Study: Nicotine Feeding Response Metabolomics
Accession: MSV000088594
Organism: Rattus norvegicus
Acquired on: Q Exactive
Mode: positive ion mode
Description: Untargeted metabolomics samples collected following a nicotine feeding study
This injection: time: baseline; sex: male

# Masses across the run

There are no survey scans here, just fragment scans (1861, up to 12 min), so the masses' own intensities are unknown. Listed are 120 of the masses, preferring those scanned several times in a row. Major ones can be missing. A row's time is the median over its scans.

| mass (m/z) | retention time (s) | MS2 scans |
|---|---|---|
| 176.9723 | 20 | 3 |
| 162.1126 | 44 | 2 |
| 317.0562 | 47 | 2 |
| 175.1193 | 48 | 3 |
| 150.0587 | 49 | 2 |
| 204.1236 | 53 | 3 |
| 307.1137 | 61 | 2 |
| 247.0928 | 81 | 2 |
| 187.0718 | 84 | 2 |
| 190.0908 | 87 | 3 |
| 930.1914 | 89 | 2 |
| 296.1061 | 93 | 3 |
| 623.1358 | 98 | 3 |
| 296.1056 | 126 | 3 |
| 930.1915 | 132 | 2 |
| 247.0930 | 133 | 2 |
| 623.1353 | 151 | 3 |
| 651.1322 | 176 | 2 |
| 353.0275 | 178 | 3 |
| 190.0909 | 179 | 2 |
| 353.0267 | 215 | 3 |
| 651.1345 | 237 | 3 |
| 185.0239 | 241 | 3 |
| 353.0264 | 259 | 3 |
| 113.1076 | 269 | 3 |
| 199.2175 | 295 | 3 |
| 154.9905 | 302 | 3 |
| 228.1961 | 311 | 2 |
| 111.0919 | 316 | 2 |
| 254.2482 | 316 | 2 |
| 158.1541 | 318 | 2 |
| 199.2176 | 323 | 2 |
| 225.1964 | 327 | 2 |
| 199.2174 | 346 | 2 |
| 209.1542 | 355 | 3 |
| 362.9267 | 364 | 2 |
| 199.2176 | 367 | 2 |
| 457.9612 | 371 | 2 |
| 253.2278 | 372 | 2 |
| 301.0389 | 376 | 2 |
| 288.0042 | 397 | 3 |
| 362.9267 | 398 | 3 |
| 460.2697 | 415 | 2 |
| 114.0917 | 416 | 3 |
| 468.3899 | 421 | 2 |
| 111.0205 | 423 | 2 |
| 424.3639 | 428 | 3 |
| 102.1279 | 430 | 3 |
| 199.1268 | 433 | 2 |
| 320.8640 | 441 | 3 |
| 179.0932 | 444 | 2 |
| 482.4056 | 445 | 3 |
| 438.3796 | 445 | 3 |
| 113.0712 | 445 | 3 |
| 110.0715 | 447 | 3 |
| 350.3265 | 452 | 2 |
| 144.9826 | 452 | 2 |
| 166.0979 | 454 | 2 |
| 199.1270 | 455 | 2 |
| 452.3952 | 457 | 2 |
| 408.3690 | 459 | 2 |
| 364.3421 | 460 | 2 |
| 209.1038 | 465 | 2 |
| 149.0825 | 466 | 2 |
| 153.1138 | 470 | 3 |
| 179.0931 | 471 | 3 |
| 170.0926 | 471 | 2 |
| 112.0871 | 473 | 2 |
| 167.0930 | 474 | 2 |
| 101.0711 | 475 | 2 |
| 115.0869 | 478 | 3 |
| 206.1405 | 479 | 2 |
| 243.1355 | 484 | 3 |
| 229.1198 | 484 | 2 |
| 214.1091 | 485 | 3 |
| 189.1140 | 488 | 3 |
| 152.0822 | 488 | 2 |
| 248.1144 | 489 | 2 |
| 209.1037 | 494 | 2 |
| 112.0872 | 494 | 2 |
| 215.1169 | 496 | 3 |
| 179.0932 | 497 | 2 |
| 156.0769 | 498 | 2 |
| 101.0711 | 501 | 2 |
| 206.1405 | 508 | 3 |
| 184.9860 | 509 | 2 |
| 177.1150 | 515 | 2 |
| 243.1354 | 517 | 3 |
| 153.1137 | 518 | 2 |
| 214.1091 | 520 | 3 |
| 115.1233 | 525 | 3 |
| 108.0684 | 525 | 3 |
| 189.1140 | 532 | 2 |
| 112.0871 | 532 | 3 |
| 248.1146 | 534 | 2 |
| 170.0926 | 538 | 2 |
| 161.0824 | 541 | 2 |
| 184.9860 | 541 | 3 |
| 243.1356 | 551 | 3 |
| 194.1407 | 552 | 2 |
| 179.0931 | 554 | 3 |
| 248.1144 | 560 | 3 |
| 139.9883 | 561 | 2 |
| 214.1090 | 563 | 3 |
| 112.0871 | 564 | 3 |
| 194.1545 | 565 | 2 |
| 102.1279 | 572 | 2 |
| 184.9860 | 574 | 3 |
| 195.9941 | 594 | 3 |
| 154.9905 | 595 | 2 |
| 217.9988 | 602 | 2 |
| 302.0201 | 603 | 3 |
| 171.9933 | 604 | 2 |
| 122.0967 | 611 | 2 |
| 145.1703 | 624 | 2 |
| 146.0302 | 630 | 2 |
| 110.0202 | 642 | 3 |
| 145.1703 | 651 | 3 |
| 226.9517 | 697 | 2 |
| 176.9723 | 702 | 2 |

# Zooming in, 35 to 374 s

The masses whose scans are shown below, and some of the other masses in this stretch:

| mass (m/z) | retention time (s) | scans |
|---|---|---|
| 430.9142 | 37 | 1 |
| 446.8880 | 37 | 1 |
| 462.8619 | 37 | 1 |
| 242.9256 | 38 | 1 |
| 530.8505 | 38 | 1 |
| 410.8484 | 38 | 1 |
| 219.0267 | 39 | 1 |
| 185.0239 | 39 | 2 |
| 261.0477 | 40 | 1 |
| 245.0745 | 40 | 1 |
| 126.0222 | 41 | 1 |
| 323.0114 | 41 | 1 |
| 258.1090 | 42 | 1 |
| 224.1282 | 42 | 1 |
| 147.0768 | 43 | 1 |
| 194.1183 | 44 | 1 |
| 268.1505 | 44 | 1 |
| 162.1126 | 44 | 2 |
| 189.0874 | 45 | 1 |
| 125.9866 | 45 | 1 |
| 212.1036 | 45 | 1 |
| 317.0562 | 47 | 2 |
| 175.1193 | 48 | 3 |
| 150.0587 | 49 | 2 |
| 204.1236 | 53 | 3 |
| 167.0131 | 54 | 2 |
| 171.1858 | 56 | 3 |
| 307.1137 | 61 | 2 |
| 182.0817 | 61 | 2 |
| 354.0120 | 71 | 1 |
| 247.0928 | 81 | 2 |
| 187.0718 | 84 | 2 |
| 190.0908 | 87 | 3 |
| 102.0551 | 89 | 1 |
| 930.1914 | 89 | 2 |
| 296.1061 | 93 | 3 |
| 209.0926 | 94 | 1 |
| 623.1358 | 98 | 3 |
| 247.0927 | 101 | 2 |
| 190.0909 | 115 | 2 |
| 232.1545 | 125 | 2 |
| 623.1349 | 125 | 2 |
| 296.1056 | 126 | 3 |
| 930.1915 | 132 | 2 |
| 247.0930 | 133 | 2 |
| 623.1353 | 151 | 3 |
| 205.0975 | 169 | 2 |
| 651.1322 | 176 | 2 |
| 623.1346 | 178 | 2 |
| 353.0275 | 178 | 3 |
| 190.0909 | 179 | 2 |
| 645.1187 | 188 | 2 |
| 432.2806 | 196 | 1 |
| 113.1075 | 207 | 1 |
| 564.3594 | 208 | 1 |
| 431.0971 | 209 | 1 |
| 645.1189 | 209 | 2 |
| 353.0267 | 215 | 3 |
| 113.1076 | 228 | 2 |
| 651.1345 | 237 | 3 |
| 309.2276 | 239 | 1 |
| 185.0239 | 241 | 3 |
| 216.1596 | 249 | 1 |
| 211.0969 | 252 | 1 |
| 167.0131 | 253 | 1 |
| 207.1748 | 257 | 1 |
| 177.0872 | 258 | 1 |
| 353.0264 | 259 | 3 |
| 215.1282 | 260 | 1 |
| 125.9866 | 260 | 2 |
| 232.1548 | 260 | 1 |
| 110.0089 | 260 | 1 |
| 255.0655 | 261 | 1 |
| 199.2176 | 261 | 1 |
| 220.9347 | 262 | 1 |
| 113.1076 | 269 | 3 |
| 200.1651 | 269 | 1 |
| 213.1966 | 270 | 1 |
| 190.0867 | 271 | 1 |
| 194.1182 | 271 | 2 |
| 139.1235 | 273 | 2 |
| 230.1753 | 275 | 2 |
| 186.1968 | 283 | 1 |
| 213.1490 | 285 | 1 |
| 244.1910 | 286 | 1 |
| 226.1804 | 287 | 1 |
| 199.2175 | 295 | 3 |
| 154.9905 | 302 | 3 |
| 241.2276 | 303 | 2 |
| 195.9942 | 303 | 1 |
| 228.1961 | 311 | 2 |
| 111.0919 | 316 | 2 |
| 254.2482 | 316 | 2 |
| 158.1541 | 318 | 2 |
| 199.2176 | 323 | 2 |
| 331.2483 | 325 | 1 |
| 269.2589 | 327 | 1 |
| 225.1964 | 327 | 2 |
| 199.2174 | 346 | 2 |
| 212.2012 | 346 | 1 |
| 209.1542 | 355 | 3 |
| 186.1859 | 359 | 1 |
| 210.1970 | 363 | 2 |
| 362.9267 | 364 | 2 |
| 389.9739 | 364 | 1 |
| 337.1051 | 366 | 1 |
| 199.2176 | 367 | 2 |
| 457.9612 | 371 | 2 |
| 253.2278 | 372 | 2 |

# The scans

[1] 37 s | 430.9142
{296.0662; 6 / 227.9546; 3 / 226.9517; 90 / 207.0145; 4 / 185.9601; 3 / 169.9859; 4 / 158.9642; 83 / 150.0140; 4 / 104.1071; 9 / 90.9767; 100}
Likely salt cluster ion.

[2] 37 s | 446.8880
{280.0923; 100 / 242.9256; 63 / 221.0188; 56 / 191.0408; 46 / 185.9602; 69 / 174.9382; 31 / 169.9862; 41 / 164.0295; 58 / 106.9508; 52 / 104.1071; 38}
Likely inorganic or metal-containing ion. This scan alone may not settle the call.

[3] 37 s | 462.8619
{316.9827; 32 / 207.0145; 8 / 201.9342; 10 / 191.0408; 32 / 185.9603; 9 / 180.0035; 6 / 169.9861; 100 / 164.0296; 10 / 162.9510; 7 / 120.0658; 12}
Likely inorganic or metal-containing ion. This scan alone may not settle the call.

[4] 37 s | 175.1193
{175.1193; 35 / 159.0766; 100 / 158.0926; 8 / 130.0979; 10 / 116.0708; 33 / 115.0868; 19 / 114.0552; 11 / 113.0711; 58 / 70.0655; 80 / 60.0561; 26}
Likely Arginine, NC(N)=NCCCC(N)C(=O)O (C6H14N4O2, [M+H]+). Class: Carboxylic acids and derivatives.
Annotated peaks:
- 175.1193 = precursor
- 158.0926 = C6H12N3O2+ (NH3 lost)
- 130.0979 = C5H12N3O+ (CH3NO lost)
- 116.0708 = C5H10NO2+ (*CCCC(N)C(=O)O)
- 115.0868 = C5H11N2O+ (CH4N2O lost)
- 114.0552 = C5H8NO2+ (CH7N3 lost)
- 113.0711 = C5H9N2O+ (CH6N2O lost)
- 70.0655 = C4H8N+
Ranked candidates for C6H14N4O2 [M+H]+:
- Arginine, NC(N)=NCCCC(N)C(=O)O: 88%
- none of these: 12%

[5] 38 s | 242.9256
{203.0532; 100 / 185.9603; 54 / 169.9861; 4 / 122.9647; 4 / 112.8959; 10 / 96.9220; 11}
Likely inorganic or metal-containing ion. This scan alone may not settle the call.

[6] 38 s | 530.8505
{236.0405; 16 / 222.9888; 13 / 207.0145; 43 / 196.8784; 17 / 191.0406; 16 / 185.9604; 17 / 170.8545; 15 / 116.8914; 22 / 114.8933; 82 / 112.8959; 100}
Likely inorganic or metal-containing ion.

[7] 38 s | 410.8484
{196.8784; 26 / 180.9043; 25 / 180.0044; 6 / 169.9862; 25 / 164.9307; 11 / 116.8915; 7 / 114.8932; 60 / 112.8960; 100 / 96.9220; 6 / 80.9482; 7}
Likely inorganic or metal-containing ion.

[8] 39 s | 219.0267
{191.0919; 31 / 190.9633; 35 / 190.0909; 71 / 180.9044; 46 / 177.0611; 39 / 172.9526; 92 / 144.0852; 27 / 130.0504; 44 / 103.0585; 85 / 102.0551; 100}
Likely inorganic or metal-containing ion. This scan alone may not settle the call.

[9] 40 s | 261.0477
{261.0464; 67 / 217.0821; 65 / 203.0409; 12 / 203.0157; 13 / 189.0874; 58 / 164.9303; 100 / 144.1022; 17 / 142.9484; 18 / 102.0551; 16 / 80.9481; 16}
Fragments with one fitting formula: 102.0551 C4H8NO2+.

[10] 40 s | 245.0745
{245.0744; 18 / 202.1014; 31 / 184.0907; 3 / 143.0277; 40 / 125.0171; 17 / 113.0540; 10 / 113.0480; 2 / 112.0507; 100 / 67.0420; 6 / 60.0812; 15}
The ion is C7H14N2NaO6+. This ion alone may not settle the call.

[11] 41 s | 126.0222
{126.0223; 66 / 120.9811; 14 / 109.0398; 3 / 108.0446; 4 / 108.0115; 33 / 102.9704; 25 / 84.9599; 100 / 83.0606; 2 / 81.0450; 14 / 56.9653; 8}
The ion is C2H8NO3S+.

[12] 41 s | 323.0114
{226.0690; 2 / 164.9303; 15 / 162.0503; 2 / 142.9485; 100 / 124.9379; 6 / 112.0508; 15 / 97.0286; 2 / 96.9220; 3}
Likely inorganic or metal-containing ion.

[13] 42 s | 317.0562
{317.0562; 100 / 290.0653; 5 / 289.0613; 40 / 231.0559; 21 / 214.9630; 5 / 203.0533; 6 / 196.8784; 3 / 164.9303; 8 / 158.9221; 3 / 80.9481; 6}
Losses from the precursor: CO to 289.0613, C3H2O3 to 231.0559.

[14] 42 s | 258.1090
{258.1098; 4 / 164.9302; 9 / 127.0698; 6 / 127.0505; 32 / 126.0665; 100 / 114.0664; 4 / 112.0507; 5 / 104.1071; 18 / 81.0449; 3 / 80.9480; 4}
Tentative composition C10H16N3O5+.
Annotated peaks:
- 258.1098 = precursor
- 127.0505 = C5H7N2O2+
- 126.0665 = C5H8N3O+
- 112.0507 = C4H6N3O+

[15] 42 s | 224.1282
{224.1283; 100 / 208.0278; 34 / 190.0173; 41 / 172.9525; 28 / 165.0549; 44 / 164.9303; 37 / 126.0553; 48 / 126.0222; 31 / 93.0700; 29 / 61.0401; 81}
Tentative composition C12H18NO3+.

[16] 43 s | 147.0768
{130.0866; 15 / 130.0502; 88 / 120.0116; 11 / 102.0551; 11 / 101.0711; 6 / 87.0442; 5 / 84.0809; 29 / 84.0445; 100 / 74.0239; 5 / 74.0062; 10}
Likely Glutamine, NC(=O)CCC(N)C(=O)O (C5H10N2O3, [M+H]+). Class: Carboxylic acids and derivatives.
Annotated peaks:
- 130.0502 = C5H8NO3+ (NH3 lost)
- 102.0551 = C4H8NO2+ (CH3NO lost)
- 101.0711 = C4H9N2O+ (CH2O2 lost)
- 87.0442 = C4H7O2+ (CH4N2O lost)
- 84.0445 = C4H6NO+ (CH5NO2 lost)
- 74.0239 = C2H4NO2+ (C3H7NO lost)
Ranked candidates for C5H10N2O3 [M+H]+:
- Glutamine, NC(=O)CCC(N)C(=O)O: 89%
- none of these: 11%

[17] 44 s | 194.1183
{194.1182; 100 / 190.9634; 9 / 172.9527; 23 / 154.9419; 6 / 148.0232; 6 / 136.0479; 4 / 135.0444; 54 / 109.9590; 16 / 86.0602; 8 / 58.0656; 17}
Tentative composition C11H16NO2+.
Annotated peaks:
- 194.1182 = precursor
- 135.0444 = C8H7O2+ (C3H9N lost)
- 86.0602 = C4H8NO+
- 58.0656 = C3H8N+
Ranked candidates for C11H16NO2 [M]+:
- (4-carboxyphenyl)methyl-trimethylazanium, C[N+](C)(C)Cc1ccc(C(=O)O)cc1: 26%
- (3-carboxyphenyl)methyl-trimethylazanium, C[N+](C)(C)Cc1cccc(C(=O)O)c1: 3%
- none of these: 71%

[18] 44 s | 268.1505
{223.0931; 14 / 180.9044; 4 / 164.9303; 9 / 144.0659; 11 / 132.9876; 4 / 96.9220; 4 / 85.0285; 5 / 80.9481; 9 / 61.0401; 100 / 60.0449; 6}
Candidate ion formulas, none certain: C9H22N3O6+ 0.31. Losses from the precursor: C2H7N to 223.0931. Fragments with one fitting formula: 144.0659 C6H10NO3+, 85.0285 C4H5O2+, 60.0449 C2H6NO+.

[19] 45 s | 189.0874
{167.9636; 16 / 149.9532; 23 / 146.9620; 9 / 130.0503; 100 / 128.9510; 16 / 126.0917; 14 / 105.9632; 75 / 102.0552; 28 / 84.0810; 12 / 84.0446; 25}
Ion C7H13N2O4+, likely [M+H]+ of C7H12N2O4; structure open. Class: Carboxylic acids and derivatives.
Annotated peaks:
- 130.0503 = C5H8NO3+ (C2H5NO lost)
- 102.0552 = C4H8NO2+ (C3H5NO2 lost)
- 84.0810 = C5H10N+
- 84.0446 = C4H6NO+
Ranked candidates for C7H12N2O4 [M+H]+:
- Aceglutamide, CC(=O)NC(CCC(N)=O)C(=O)O: 28%
- none of these: 72%

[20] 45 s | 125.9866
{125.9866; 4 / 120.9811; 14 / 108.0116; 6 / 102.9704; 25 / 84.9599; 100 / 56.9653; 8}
Likely calcium adduct ion: CaC3H4NO2+.

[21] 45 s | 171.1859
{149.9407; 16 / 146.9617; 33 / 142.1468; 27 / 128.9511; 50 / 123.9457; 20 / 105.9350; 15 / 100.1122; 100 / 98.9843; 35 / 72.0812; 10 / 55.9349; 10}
Ion C10H23N2+, likely [M+H]+ of C10H22N2; structure open. Some main peaks are unassigned, so the spectrum may be mixed.

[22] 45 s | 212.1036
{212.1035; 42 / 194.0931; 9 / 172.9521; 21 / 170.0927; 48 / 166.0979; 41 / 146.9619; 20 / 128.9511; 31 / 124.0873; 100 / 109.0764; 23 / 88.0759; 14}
Tentatively N-Acetyl-3-methylhistidine, CC(=O)NC(Cc1cncn1C)C(=O)O (C9H13N3O3, [M+H]+). Class: Carboxylic acids and derivatives.
Annotated peaks:
- 212.1035 = precursor
- 194.0931 = C9H12N3O2+ (H2O lost)
- 170.0927 = C7H12N3O2+ (C2H2O lost)
- 166.0979 = C8H12N3O+ (CH2O2 lost)
- 124.0873 = C6H10N3+ (C3H4O3 lost)
- 109.0764 = C6H9N2+
- 88.0759 = C4H10NO+
Ranked candidates for C9H13N3O3 [M+H]+:
- N-Acetyl-3-methylhistidine, CC(=O)NC(Cc1cncn1C)C(=O)O: 53%
- N-Acetyl-1-methyl-histidine, CC(=O)NC(Cc1cn(C)cn1)C(=O)O: 13%
- none of these: 34%

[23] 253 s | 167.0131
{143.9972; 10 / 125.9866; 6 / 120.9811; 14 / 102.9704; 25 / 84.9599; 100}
Likely inorganic or metal-containing ion.

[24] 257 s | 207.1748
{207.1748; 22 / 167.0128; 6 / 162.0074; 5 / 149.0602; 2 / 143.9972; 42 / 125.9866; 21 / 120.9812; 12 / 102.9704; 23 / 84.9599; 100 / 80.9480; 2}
The ion is C14H23O+. This scan alone may not settle the call. Some main peaks are unassigned, so the spectrum may be mixed.

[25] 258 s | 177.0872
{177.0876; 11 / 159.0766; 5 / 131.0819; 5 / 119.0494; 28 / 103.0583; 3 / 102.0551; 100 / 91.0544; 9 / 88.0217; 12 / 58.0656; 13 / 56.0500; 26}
Likely Ethylenediaminediacetic acid, O=C(O)CNCCNCC(=O)O (C6H12N2O4, [M+H]+). Class: Carboxylic acids and derivatives.
Annotated peaks:
- 177.0876 = precursor
- 159.0766 = C6H11N2O3+ (H2O lost)
- 131.0819 = C5H11N2O2+ (CH2O2 lost)
- 102.0551 = C4H8NO2+ (*CCNCC(=O)O)
- 58.0656 = C3H8N+
- 56.0500 = C3H6N+
Ranked candidates for C6H12N2O4 [M+H]+:
- Ethylenediaminediacetic acid, O=C(O)CNCCNCC(=O)O: 71%
- 2-[2-aminoethyl(carboxymethyl)amino]acetic acid, NCCN(CC(=O)O)CC(=O)O: 11%
- none of these: 18%

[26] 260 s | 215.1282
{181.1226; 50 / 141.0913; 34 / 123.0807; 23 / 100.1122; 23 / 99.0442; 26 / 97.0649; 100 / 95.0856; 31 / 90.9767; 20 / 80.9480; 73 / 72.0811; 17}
Ion C11H19O4+, likely [M+H]+ of C11H18O4; structure open.
Annotated peaks:
- 141.0913 = C8H13O2+ (C3H6O2 lost)
- 123.0807 = C8H11O+ (C3H8O3 lost)
- 99.0442 = C5H7O2+
- 97.0649 = C6H9O+
- 95.0856 = C7H11+

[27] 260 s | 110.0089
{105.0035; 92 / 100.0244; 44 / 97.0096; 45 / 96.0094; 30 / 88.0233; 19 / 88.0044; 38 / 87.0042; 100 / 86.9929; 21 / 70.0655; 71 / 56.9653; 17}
Likely magnesium adduct ion: MgC3H4NO2+.

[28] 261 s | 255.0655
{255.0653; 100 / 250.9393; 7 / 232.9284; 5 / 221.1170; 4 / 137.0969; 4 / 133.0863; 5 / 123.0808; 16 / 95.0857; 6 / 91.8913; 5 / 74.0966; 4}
The ion is C15H11O4+. This scan alone may not settle the call.

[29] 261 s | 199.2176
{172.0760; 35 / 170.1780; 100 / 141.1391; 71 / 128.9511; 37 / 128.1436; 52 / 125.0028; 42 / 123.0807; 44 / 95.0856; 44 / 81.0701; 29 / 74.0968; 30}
Tentative composition C12H27N2+. This scan alone may not settle the call. Some main peaks are unassigned, so the spectrum may be mixed.

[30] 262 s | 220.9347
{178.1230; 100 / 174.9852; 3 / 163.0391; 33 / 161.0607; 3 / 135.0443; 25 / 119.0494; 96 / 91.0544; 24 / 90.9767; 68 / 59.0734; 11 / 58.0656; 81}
No confident match or formula.

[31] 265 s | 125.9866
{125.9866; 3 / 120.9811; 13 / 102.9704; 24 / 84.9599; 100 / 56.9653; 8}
Likely calcium adduct ion: CaC3H4NO2+.

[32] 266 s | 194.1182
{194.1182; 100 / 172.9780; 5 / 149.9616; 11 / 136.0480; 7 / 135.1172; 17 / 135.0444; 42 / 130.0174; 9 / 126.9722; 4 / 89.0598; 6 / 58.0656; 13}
Tentative composition C11H16NO2+.
Annotated peaks:
- 194.1182 = precursor
- 135.1172 = C10H15+ (CHNO2 lost)
- 135.0444 = C8H7O2+ (C3H9N lost)
- 58.0656 = C3H8N+
Ranked candidates for C11H16NO2 [M]+:
- (3-carboxyphenyl)methyl-trimethylazanium, C[N+](C)(C)Cc1cccc(C(=O)O)c1: 45%
- (4-carboxyphenyl)methyl-trimethylazanium, C[N+](C)(C)Cc1ccc(C(=O)O)cc1: 5%
- none of these: 50%

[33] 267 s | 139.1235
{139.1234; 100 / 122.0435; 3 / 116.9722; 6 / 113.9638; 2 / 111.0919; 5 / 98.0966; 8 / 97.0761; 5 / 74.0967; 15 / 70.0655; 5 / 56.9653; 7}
Tentative composition C8H15N2+. This spectrum alone may not be enough to confirm it.
Annotated peaks:
- 139.1234 = precursor
- 111.0919 = C6H11N2+ (C2H4 lost)
- 98.0966 = C6H12N+ (C2H3N lost)
- 97.0761 = C5H9N2+ (C3H6 lost)
- 74.0967 = C4H12N+ (C4H3N lost)
- 70.0655 = C4H8N+ (C4H7N lost)

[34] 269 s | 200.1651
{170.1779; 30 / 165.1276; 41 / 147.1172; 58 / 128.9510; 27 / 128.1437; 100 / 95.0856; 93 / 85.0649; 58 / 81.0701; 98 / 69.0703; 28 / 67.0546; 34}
Tentative composition C11H22NO2+. This scan alone may not settle the call.
Annotated peaks:
- 165.1276 = C11H17O+ (H2O + NH3 lost)
- 147.1172 = C11H15+ (2 H2O + NH3 lost)
- 95.0856 = C7H11+
- 85.0649 = C5H9O+
- 81.0701 = C6H9+
- 69.0703 = C5H9+
- 67.0546 = C5H7+

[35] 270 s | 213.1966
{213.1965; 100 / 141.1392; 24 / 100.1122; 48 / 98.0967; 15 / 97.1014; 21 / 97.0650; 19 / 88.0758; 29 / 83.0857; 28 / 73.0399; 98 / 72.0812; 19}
Ion C12H25N2O+, likely [M+H]+ of C12H24N2O; structure open.
Annotated peaks:
- 213.1965 = precursor
- 141.1392 = C8H17N2+ (C4H8O lost)
- 100.1122 = C6H14N+
- 98.0967 = C6H12N+
- 97.1014 = C7H13+
- 97.0650 = C6H9O+
- 88.0758 = C4H10NO+
- 83.0857 = C6H11+
- 73.0399 = C2H5N2O+
- 72.0812 = C4H10N+

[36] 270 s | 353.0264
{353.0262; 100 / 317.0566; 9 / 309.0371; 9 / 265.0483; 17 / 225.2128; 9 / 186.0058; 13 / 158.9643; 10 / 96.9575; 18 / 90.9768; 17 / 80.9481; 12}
Likely inorganic or metal-containing ion. This scan alone may not settle the call.

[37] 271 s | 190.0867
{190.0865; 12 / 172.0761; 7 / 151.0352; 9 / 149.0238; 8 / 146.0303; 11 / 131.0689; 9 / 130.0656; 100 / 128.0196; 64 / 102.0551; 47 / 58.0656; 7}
Likely Indole-3-propionic acid, O=C(O)CCc1c[nH]c2ccccc12 (C11H11NO2, [M+H]+). Class: Indoles and derivatives.
Annotated peaks:
- 190.0865 = precursor
- 172.0761 = C11H10NO+ (H2O lost)
- 130.0656 = C9H8N+ indolylmethyl (quinolinium)
- 102.0551 = C4H8NO2+ (C7H4 lost)
- 58.0656 = C3H8N+
Ranked candidates for C11H11NO2 [M+H]+:
- Indole-3-propionic acid, O=C(O)CCc1c[nH]c2ccccc12: 72%
- none of these: 28%

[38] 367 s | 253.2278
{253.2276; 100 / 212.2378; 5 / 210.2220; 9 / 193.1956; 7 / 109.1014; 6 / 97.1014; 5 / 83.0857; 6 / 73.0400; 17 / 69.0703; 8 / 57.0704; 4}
Tentative composition C15H29N2O+. This scan alone may not settle the call.
Annotated peaks:
- 253.2276 = precursor
- 210.2220 = C14H28N+ (HNCO lost)
- 193.1956 = C14H25+ (CH4N2O lost)
- 109.1014 = C8H13+
- 97.1014 = C7H13+
- 83.0857 = C6H11+
- 73.0400 = C2H5N2O+
- 69.0703 = C5H9+
- 57.0704 = C4H9+

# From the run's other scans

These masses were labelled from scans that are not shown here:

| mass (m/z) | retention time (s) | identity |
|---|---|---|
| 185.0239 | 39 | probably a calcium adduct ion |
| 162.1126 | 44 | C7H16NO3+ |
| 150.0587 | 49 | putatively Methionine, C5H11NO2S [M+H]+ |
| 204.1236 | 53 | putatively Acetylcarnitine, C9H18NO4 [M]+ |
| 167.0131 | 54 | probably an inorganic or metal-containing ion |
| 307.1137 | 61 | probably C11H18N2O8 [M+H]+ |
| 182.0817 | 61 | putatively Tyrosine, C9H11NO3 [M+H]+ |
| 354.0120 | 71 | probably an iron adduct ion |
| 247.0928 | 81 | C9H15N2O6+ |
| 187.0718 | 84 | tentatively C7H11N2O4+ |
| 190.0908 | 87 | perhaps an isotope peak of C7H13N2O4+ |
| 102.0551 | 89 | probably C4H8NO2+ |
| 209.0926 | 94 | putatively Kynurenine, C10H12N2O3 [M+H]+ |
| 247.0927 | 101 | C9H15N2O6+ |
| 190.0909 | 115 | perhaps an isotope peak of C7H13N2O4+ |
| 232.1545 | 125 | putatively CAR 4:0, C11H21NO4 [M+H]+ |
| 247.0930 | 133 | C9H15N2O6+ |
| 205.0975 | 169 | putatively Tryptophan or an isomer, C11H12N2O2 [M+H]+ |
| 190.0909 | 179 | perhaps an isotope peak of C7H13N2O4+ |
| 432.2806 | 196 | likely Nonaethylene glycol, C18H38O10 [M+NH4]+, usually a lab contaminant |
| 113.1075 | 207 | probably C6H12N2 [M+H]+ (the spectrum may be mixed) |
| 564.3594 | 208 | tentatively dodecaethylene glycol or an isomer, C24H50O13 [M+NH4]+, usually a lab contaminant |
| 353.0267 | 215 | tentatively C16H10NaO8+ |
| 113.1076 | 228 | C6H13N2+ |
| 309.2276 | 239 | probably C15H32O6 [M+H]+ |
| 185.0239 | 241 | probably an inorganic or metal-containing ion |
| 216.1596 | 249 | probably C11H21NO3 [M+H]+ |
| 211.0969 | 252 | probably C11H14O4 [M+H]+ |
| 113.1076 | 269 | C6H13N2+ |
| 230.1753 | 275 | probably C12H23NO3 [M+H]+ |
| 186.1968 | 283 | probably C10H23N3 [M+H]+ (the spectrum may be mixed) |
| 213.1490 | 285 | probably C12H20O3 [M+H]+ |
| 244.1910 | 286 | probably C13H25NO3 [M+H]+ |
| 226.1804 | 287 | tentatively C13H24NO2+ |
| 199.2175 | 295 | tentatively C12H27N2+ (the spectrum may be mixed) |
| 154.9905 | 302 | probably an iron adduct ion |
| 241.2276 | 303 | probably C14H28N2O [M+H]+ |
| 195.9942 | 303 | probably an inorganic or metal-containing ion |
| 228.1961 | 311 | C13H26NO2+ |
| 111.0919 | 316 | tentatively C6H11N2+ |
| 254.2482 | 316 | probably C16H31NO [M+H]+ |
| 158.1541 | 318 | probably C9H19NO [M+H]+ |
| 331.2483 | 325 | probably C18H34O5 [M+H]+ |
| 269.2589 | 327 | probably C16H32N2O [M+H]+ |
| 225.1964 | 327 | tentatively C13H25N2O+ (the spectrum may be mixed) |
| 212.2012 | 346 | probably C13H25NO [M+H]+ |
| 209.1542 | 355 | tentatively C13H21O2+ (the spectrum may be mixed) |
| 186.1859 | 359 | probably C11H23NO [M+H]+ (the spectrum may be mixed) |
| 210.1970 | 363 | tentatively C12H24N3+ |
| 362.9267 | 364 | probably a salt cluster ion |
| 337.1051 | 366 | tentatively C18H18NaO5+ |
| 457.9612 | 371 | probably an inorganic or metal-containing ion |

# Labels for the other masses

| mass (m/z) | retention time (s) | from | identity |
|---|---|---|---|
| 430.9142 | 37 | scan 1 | probably a salt cluster ion |
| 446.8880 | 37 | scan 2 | probably an inorganic or metal-containing ion |
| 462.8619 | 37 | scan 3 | probably an inorganic or metal-containing ion |
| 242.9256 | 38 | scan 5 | probably an inorganic or metal-containing ion |
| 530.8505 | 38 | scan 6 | probably an inorganic or metal-containing ion |
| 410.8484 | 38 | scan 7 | probably an inorganic or metal-containing ion |
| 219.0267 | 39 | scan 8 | probably an inorganic or metal-containing ion |
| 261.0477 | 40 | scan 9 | unknown |
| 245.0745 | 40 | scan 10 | probably C7H14N2NaO6+ |
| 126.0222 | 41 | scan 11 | probably C2H8NO3S+ |
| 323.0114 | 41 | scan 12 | probably an inorganic or metal-containing ion |
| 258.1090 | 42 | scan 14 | tentatively C10H16N3O5+ |
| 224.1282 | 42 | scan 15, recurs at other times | tentatively C12H18NO3+ (perhaps background, or a peak's tail) |
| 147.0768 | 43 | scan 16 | likely Glutamine, C5H10N2O3 [M+H]+ |
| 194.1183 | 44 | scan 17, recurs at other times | tentatively C11H16NO2+ (perhaps background, or a peak's tail) |
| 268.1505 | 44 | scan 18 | unknown |
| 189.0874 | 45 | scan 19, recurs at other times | probably C7H12N2O4 [M+H]+ (perhaps background, or a peak's tail) |
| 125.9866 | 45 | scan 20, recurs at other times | probably a calcium adduct ion (perhaps background, or a peak's tail) |
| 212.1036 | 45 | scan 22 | tentatively N-Acetyl-3-methylhistidine, C9H13N3O3 [M+H]+ |
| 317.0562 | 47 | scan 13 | unknown |
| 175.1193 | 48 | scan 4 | likely Arginine, C6H14N4O2 [M+H]+ |
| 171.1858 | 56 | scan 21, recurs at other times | probably C10H22N2 [M+H]+ (the spectrum may be mixed) (perhaps background, or a peak's tail) |
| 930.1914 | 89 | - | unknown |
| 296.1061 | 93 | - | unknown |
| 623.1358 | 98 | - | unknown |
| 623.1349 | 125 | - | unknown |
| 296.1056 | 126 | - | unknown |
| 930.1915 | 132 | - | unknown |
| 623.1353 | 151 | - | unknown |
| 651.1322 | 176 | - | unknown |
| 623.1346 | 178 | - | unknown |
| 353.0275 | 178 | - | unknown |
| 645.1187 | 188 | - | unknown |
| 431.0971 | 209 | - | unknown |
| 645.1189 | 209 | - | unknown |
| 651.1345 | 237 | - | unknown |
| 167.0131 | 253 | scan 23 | probably an inorganic or metal-containing ion |
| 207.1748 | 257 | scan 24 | probably C14H23O+ (the spectrum may be mixed) |
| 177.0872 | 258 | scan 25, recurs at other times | likely Ethylenediaminediacetic acid, C6H12N2O4 [M+H]+ (perhaps background, or a peak's tail) |
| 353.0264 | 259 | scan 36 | probably an inorganic or metal-containing ion |
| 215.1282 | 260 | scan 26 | probably C11H18O4 [M+H]+ |
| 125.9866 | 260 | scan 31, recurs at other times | probably a calcium adduct ion (perhaps background, or a peak's tail) |
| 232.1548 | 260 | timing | probably [M+NH4]+ of the molecule that gives 215.1282 (C11H18O4) |
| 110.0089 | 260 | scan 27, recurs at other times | probably a magnesium adduct ion (perhaps background, or a peak's tail) |
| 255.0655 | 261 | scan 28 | probably C15H11O4+ |
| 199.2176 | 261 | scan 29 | tentatively C12H27N2+ (the spectrum may be mixed) |
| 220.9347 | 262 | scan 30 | unknown |
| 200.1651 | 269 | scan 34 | tentatively C11H22NO2+ |
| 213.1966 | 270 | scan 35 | probably C12H24N2O [M+H]+ |
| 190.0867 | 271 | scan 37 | likely Indole-3-propionic acid, C11H11NO2 [M+H]+ |
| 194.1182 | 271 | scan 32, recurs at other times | tentatively C11H16NO2+ (perhaps background, or a peak's tail) |
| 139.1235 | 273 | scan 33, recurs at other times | tentatively C8H15N2+ (perhaps background, or a peak's tail) |
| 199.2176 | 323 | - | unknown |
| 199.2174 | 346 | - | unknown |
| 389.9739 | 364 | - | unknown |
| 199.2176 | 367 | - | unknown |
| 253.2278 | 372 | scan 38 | tentatively C15H29N2O+ |

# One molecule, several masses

- At 260 s, 2 masses probably come from one molecule, C11H18O4: 215.1282 [M+H]+ and 232.1548 [M+NH4]+.